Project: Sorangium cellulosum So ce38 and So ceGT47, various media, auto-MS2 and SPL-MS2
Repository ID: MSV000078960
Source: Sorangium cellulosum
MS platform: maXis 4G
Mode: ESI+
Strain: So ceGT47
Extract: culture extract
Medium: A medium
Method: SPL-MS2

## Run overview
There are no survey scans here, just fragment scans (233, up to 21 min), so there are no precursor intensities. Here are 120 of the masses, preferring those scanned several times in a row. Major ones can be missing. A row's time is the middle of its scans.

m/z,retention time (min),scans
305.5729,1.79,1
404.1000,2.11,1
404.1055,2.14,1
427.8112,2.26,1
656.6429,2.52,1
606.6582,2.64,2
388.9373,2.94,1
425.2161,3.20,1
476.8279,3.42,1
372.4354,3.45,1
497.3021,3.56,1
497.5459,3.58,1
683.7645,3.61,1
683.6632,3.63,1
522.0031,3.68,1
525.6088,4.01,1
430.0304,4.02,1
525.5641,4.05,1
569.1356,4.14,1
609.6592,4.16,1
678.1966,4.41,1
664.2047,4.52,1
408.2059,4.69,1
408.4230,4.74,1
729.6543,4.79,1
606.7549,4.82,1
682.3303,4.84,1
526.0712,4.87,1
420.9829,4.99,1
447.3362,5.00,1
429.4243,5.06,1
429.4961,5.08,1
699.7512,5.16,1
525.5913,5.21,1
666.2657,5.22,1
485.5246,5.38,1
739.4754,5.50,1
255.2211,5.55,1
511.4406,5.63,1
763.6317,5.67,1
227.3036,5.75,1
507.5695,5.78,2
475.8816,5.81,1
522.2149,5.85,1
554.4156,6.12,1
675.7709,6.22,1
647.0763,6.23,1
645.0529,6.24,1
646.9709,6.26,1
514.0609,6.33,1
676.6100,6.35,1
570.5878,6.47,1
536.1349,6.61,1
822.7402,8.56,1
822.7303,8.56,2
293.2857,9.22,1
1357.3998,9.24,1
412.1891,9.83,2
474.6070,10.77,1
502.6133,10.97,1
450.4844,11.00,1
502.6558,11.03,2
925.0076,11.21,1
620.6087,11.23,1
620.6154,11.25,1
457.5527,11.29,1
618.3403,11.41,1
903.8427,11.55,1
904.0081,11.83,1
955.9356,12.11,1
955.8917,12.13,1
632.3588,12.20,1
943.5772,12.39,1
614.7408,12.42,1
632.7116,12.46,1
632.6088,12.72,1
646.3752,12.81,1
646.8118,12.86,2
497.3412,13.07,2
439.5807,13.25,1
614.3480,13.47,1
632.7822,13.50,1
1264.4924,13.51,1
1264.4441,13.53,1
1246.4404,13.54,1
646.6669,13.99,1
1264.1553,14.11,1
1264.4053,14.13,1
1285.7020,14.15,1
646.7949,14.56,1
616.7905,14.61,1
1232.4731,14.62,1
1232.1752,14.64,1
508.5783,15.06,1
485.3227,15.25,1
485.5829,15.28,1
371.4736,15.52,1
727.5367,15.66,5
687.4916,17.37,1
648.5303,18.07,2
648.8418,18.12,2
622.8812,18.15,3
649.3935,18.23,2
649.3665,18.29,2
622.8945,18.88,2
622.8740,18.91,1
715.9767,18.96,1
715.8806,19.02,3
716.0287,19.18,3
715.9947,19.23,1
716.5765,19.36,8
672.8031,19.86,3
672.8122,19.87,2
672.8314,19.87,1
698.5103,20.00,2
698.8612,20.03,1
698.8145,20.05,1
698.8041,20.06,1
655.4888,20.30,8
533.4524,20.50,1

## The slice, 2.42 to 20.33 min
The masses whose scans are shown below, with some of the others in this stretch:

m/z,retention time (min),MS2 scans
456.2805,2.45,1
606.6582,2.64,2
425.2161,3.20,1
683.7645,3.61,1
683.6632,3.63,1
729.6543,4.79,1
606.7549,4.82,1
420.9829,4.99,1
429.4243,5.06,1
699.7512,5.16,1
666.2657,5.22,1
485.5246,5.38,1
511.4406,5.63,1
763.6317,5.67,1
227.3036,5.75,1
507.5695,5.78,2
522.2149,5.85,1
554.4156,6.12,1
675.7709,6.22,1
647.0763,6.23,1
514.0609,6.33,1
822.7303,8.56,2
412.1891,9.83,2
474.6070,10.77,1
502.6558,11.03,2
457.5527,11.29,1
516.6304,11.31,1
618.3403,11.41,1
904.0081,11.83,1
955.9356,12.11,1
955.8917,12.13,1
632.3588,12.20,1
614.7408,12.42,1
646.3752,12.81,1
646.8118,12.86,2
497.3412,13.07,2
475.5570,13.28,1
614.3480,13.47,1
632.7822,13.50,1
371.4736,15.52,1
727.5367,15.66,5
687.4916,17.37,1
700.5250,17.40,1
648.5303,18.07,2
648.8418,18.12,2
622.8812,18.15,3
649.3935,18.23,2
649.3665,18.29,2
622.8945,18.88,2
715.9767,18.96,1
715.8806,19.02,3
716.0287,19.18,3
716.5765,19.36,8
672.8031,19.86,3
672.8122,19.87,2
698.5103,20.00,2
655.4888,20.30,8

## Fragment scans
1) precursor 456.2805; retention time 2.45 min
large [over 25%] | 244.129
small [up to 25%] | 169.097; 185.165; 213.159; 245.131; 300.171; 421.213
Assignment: Tentative composition C21H38N5O6+. The call may need more than this one scan.
Annotated peaks: m/z 244.129 C10H18N3O4+; m/z 213.159 C11H21N2O2+; m/z 185.165 C10H21N2O+; m/z 169.097 C8H13N2O2+

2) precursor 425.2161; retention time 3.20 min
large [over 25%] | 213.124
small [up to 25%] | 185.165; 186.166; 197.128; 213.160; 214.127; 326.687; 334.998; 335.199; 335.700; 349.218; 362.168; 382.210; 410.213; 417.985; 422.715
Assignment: Tentative composition C23H29N4O4+.
Annotated peaks: m/z 213.160 C11H21N2O2+; m/z 213.124 C10H17N2O3+; m/z 185.165 C10H21N2O+

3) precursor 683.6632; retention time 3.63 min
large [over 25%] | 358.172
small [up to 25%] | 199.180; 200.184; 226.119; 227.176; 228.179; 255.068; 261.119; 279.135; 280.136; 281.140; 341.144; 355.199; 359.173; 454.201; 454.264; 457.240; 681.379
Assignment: Candidate ion formulas, none certain: C42H87N2O4+, score 0.60. If C42H87N2O4+: peaks explained: 227.176 C12H23N2O2+, 199.180 C11H23N2O+. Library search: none.

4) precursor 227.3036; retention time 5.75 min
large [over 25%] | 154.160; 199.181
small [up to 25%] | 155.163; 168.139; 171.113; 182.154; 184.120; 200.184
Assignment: No formula scored well. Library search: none.

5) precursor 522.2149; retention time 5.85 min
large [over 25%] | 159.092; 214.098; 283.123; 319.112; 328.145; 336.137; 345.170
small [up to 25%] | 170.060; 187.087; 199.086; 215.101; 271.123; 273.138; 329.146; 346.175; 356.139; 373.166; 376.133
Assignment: Likely CSCCC(NC(=O)C(Cc1c[nH]c2ccccc12)NC(=O)C(N)Cc1c[nH]c2ccccc12)C(=O)O or a close isomer (C27H31N5O4S, [M+H]+). Class: Polypeptides.
Annotated peaks: m/z 345.170 C21H21N4O+ (C6H11NO3S lost); m/z 187.087 C11H11N2O+; m/z 159.092 C10H11N2+

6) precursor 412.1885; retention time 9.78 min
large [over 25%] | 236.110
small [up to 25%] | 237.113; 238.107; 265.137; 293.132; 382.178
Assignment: Likely Lipothiazole D, CC(C)CCCCCc1nc(C=CC(=O)NCC(=O)NC(CO)C(=O)O)cs1 or a close isomer (C19H29N3O5S, [M+H]+).
Annotated peaks: m/z 382.178 C18H28N3O4S+ (CH2O lost); m/z 293.132 C15H21N2O2S+ (C4H9NO3 lost); m/z 265.137 C14H21N2OS+ (C5H9NO4 lost); m/z 236.110 C13H18NOS+ (C6H12N2O4 lost)

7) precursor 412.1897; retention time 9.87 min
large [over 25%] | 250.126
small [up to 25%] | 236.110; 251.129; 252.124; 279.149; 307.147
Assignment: Lipothiazole D, C19H29N3O5S, [M+H]+, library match (level 2). SMILES CC(C)CCCCCc1nc(C=CC(=O)NCC(=O)NC(CO)C(=O)O)cs1 Could also be CC(C)CCCCCc1nc(CCC(=O)N=CC(=O)NC(CO)C(=O)O)cs1. Belongs to Organic acids and derivatives > Carboxylic acids and derivatives.
Annotated peaks: m/z 307.147 C16H23N2O2S+ (C3H7NO3 lost); m/z 279.149 C18H19N2O+; m/z 252.124 C13H18NO4+ (C6H12N2OS lost); m/z 250.126 C14H20NOS+ (C5H10N2O4 lost); m/z 236.110 C13H18NOS+ (C6H12N2O4 lost)

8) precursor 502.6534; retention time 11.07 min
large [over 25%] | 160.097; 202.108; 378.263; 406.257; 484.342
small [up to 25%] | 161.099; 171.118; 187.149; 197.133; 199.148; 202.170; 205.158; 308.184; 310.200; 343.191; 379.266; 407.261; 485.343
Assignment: Low-mass fragments fit 171.118 C13H15+. No formula scored well. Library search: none.

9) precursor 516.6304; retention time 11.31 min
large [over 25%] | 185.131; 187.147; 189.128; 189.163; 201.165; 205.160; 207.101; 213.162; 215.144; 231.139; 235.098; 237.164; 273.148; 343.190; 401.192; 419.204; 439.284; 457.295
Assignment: No formula scored well. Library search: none.

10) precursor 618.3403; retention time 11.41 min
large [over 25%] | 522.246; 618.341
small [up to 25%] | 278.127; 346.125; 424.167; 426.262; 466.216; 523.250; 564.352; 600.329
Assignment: Formula C36H42F3N5O ([M+H]+), rings plus double bonds: 17. No structure assigned.
Annotated peaks: m/z 618.341 precursor; m/z 600.329 C36H41F3N5+ (H2O lost); m/z 564.352 C36H43FN5+ (F2O lost); m/z 522.246 C29H31F3N5O+ (C7H12 lost); m/z 466.216 C29H27FN4O+•; m/z 424.167 C26H21FN4O+•; m/z 346.125 C17H15F3N5+

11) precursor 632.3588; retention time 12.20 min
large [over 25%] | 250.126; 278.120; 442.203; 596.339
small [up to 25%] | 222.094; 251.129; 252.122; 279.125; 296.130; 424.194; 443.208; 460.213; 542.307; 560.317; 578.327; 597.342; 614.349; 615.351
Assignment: Ion C35H54NO7S+, likely [M+H]+ of C35H53NO7S; structure open. Class: Azoles.
Annotated peaks: m/z 614.349 C35H52NO6S+ (H2O lost); m/z 596.339 C35H50NO5S+ (2 H2O lost); m/z 578.327 C35H48NO4S+ (3 H2O lost); m/z 560.317 C35H46NO3S+; m/z 460.213 C25H34NO5S+ (C10H20O2 lost); m/z 442.203 C25H32NO4S+ (C10H22O3 lost); m/z 424.194 C22H32O6S+•; m/z 296.130 C15H22NO3S+; m/z 278.120 C15H20NO2S+; m/z 252.122 C13H18NO4+; m/z 250.126 C14H20NOS+; m/z 222.094 C12H16NOS+

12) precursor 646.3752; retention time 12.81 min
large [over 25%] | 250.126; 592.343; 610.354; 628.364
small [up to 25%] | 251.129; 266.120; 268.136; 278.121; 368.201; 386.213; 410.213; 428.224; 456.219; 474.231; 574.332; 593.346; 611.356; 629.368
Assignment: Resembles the [M+H]+ spectrum of Thuggacin B (CC=C(C)C=C(C)C(O)C(C)C(O)C1OC(=O)C(CCCCCC)=Cc2csc(n2)C(C)C(O)CC(O)C=CC=CCC1O, m/z 632.3616); the precursor differs by +CH2. Likely C36H55NO7S, observed as [M+H]+. Likely change: one more CH2 (methylated form or homolog).
Annotated peaks: m/z 628.364 C36H54NO6S+ (H2O lost); m/z 610.354 C36H52NO5S+ (2 H2O lost); m/z 593.346 C33H53O7S+ (C3H3N lost); m/z 592.343 C36H50NO4S+ (3 H2O lost); m/z 574.332 C36H48NO3S+; m/z 474.231 C26H36NO5S+ (C10H20O2 lost); m/z 456.219 C26H34NO4S+ (C10H22O3 lost); m/z 428.224 C25H34NO3S+; m/z 410.213 C25H32NO2S+; m/z 386.213 C23H32NO2S+; m/z 278.121 C15H20NO2S+; m/z 268.136 C14H22NO2S+; m/z 266.120 C14H20NO2S+; m/z 250.126 C14H20NOS+

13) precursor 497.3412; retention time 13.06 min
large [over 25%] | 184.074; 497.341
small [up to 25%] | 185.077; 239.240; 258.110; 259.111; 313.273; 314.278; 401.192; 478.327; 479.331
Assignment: Candidate ion formulas, none certain: C26H50NaO7+, score 0.13. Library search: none.

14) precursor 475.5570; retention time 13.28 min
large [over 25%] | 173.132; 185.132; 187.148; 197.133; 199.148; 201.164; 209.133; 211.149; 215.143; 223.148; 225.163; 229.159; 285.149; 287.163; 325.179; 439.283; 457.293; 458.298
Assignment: Low-mass fragments fit 173.132 C13H17+. No formula scored well. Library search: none.

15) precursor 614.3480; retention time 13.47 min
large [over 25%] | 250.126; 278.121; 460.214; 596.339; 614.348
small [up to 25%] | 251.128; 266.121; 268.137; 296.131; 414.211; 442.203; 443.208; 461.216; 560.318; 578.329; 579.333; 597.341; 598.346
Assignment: Ion C35H52NO6S+, likely [M+H]+ of C35H51NO6S; structure open. Class: Azoles.
Annotated peaks: m/z 614.348 precursor; m/z 596.339 C35H50NO5S+ (H2O lost); m/z 578.329 C35H48NO4S+ (2 H2O lost); m/z 560.318 C35H46NO3S+ (3 H2O lost); m/z 460.214 C25H34NO5S+ (C10H18O lost); m/z 442.203 C25H32NO4S+ (C10H20O2 lost); m/z 414.211 C24H32NO3S+; m/z 296.131 C15H22NO3S+; m/z 278.121 C15H20NO2S+; m/z 268.137 C14H22NO2S+; m/z 266.121 C14H20NO2S+; m/z 250.126 C14H20NOS+
Candidates, with the chance of each: Thuggacin A, CC=C(C)C=C(C)C(O)C(C)C(O)C(O)C1CC=CC=CC(O)CC(O)C(C)c2nc(cs2)C=C(CCCCCC)C(=O)O1 as [M+H-H2O]+: 0.17; CC=C(C)C=C(C)C(O)C(C)C(O)C1CCC=CC=CC(=O)CC(O)C(C)c2nc(cs2)C=C(CCCCCC)C(=O)O1 as [M+H]+ (in silico): 0.04; Thuggacin B, CC=C(C)C=C(C)C(O)C(C)C(O)C1OC(=O)C(CCCCCC)=Cc2csc(n2)C(C)C(O)CC(O)C=CC=CCC1O as [M+H-H2O]+: 0.03; not listed: 0.76

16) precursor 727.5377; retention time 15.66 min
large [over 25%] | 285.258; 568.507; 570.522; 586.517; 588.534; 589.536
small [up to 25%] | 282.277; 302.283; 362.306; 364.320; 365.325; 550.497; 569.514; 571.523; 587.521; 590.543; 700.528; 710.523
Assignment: Ion C40H76N2O7P+, likely [M+H]+ of C40H75N2O7P; structure open.
Annotated peaks: m/z 700.528 C39H75NO7P+ (HCN lost); m/z 588.534 C38H70NO3+ (C2H6NO4P lost); m/z 586.517 C38H68NO3+ (C2H8NO4P lost); m/z 568.507 C38H66NO2+; m/z 364.320 C23H42NO2+; m/z 362.306 C23H40NO2+; m/z 302.283 C21H36N+; m/z 285.258 C21H33+; m/z 282.277 C18H36NO+

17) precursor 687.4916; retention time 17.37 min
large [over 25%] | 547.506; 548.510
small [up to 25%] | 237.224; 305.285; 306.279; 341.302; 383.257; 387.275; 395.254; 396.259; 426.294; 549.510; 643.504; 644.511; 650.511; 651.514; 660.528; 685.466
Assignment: Candidate ion formulas, none certain: C40H67N2O7+, score 0.08. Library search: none.

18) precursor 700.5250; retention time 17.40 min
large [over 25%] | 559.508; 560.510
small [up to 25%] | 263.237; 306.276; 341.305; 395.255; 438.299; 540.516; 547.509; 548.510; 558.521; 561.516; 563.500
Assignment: Ion formula C39H75NO7P+; adduct and structure open. Class: Glycerophospholipids.
Annotated peaks: m/z 563.500 C36H67O4+ (C3H8NO3P lost); m/z 559.508 C37H67O3+ (C2H8NO4P lost); m/z 547.509 C36H67O3+ (C3H8NO4P lost); m/z 540.516 C37H66NO+; m/z 438.299 C21H45NO6P+; m/z 395.255 C19H40O6P+; m/z 341.305 C21H41O3+; m/z 263.237 C18H31O+

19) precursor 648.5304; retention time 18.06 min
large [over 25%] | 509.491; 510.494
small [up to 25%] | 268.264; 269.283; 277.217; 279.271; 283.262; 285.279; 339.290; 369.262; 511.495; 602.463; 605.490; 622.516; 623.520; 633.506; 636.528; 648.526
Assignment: Candidate ion formulas, none certain: C36H75NO6P+, score 0.30. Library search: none.

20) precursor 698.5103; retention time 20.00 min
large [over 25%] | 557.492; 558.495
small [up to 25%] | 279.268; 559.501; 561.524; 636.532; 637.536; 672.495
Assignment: Ion formula C39H73NO7P+; adduct and structure open. Class: Glycerophospholipids.
Annotated peaks: m/z 672.495 C37H71NO7P+ (C2H2 lost); m/z 561.524 C37H69O3+ (C2H4NO4P lost); m/z 557.492 C37H65O3+ (C2H8NO4P lost); m/z 279.268 C19H35O+

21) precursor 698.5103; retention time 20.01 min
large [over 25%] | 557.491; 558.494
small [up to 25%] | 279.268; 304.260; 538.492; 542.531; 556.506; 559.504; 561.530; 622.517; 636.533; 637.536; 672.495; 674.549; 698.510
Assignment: Ion formula C39H73NO7P+; adduct and structure open. Class: Glycerophospholipids.
Annotated peaks: m/z 698.510 precursor; m/z 672.495 C37H71NO7P+ (C2H2 lost); m/z 557.491 C37H65O3+ (C2H8NO4P lost); m/z 542.531 C37H68NO+ (C2H5O6P lost); m/z 279.268 C19H35O+

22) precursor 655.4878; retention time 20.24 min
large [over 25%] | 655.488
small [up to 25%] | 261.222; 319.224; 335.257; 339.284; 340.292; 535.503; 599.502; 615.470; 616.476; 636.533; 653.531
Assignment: Tentative composition C39H68NaO6+. A better scan would help confirm this.

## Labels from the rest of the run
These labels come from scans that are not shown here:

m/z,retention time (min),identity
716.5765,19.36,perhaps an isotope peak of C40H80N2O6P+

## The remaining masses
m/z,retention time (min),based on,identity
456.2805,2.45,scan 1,tentatively C21H38N5O6+
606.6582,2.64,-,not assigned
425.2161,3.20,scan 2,tentatively C23H29N4O4+
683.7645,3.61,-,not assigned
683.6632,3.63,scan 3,not assigned
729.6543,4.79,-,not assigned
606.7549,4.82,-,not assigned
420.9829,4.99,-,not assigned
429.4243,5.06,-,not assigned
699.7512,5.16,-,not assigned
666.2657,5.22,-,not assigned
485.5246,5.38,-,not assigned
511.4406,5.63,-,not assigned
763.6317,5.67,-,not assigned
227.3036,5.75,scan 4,not assigned
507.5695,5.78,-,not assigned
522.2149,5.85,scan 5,"likely CSCCC(NC(=O)C(Cc1c[nH]c2ccccc12)NC(=O)C(N)Cc1c[nH]c2ccccc12)C(=O)O or an isomer, C27H31N5O4S [M+H]+"
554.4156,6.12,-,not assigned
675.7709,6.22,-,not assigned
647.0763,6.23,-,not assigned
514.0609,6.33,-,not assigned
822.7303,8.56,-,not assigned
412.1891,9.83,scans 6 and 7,"likely Lipothiazole D or an isomer, C19H29N3O5S [M+H]+"
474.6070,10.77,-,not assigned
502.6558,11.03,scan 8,not assigned
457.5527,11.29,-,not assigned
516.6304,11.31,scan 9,not assigned
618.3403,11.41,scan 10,probably C36H42F3N5O [M+H]+
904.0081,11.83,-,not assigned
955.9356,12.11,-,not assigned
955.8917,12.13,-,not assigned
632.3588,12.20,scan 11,probably C35H53NO7S [M+H]+
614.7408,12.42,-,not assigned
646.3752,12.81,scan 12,probably C36H55NO7S [M+H]+
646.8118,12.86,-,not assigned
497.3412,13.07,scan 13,not assigned
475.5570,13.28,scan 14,not assigned
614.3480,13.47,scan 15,probably C35H51NO6S [M+H]+
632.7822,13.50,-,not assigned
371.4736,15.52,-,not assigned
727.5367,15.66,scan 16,probably C40H75N2O7P [M+H]+
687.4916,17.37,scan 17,not assigned
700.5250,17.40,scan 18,C39H75NO7P+
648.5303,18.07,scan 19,not assigned
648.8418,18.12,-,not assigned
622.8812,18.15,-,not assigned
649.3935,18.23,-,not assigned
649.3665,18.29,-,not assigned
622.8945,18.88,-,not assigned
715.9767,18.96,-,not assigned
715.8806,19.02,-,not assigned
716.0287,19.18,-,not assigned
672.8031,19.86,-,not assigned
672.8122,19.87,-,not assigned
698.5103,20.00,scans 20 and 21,C39H73NO7P+
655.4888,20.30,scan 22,tentatively C39H68NaO6+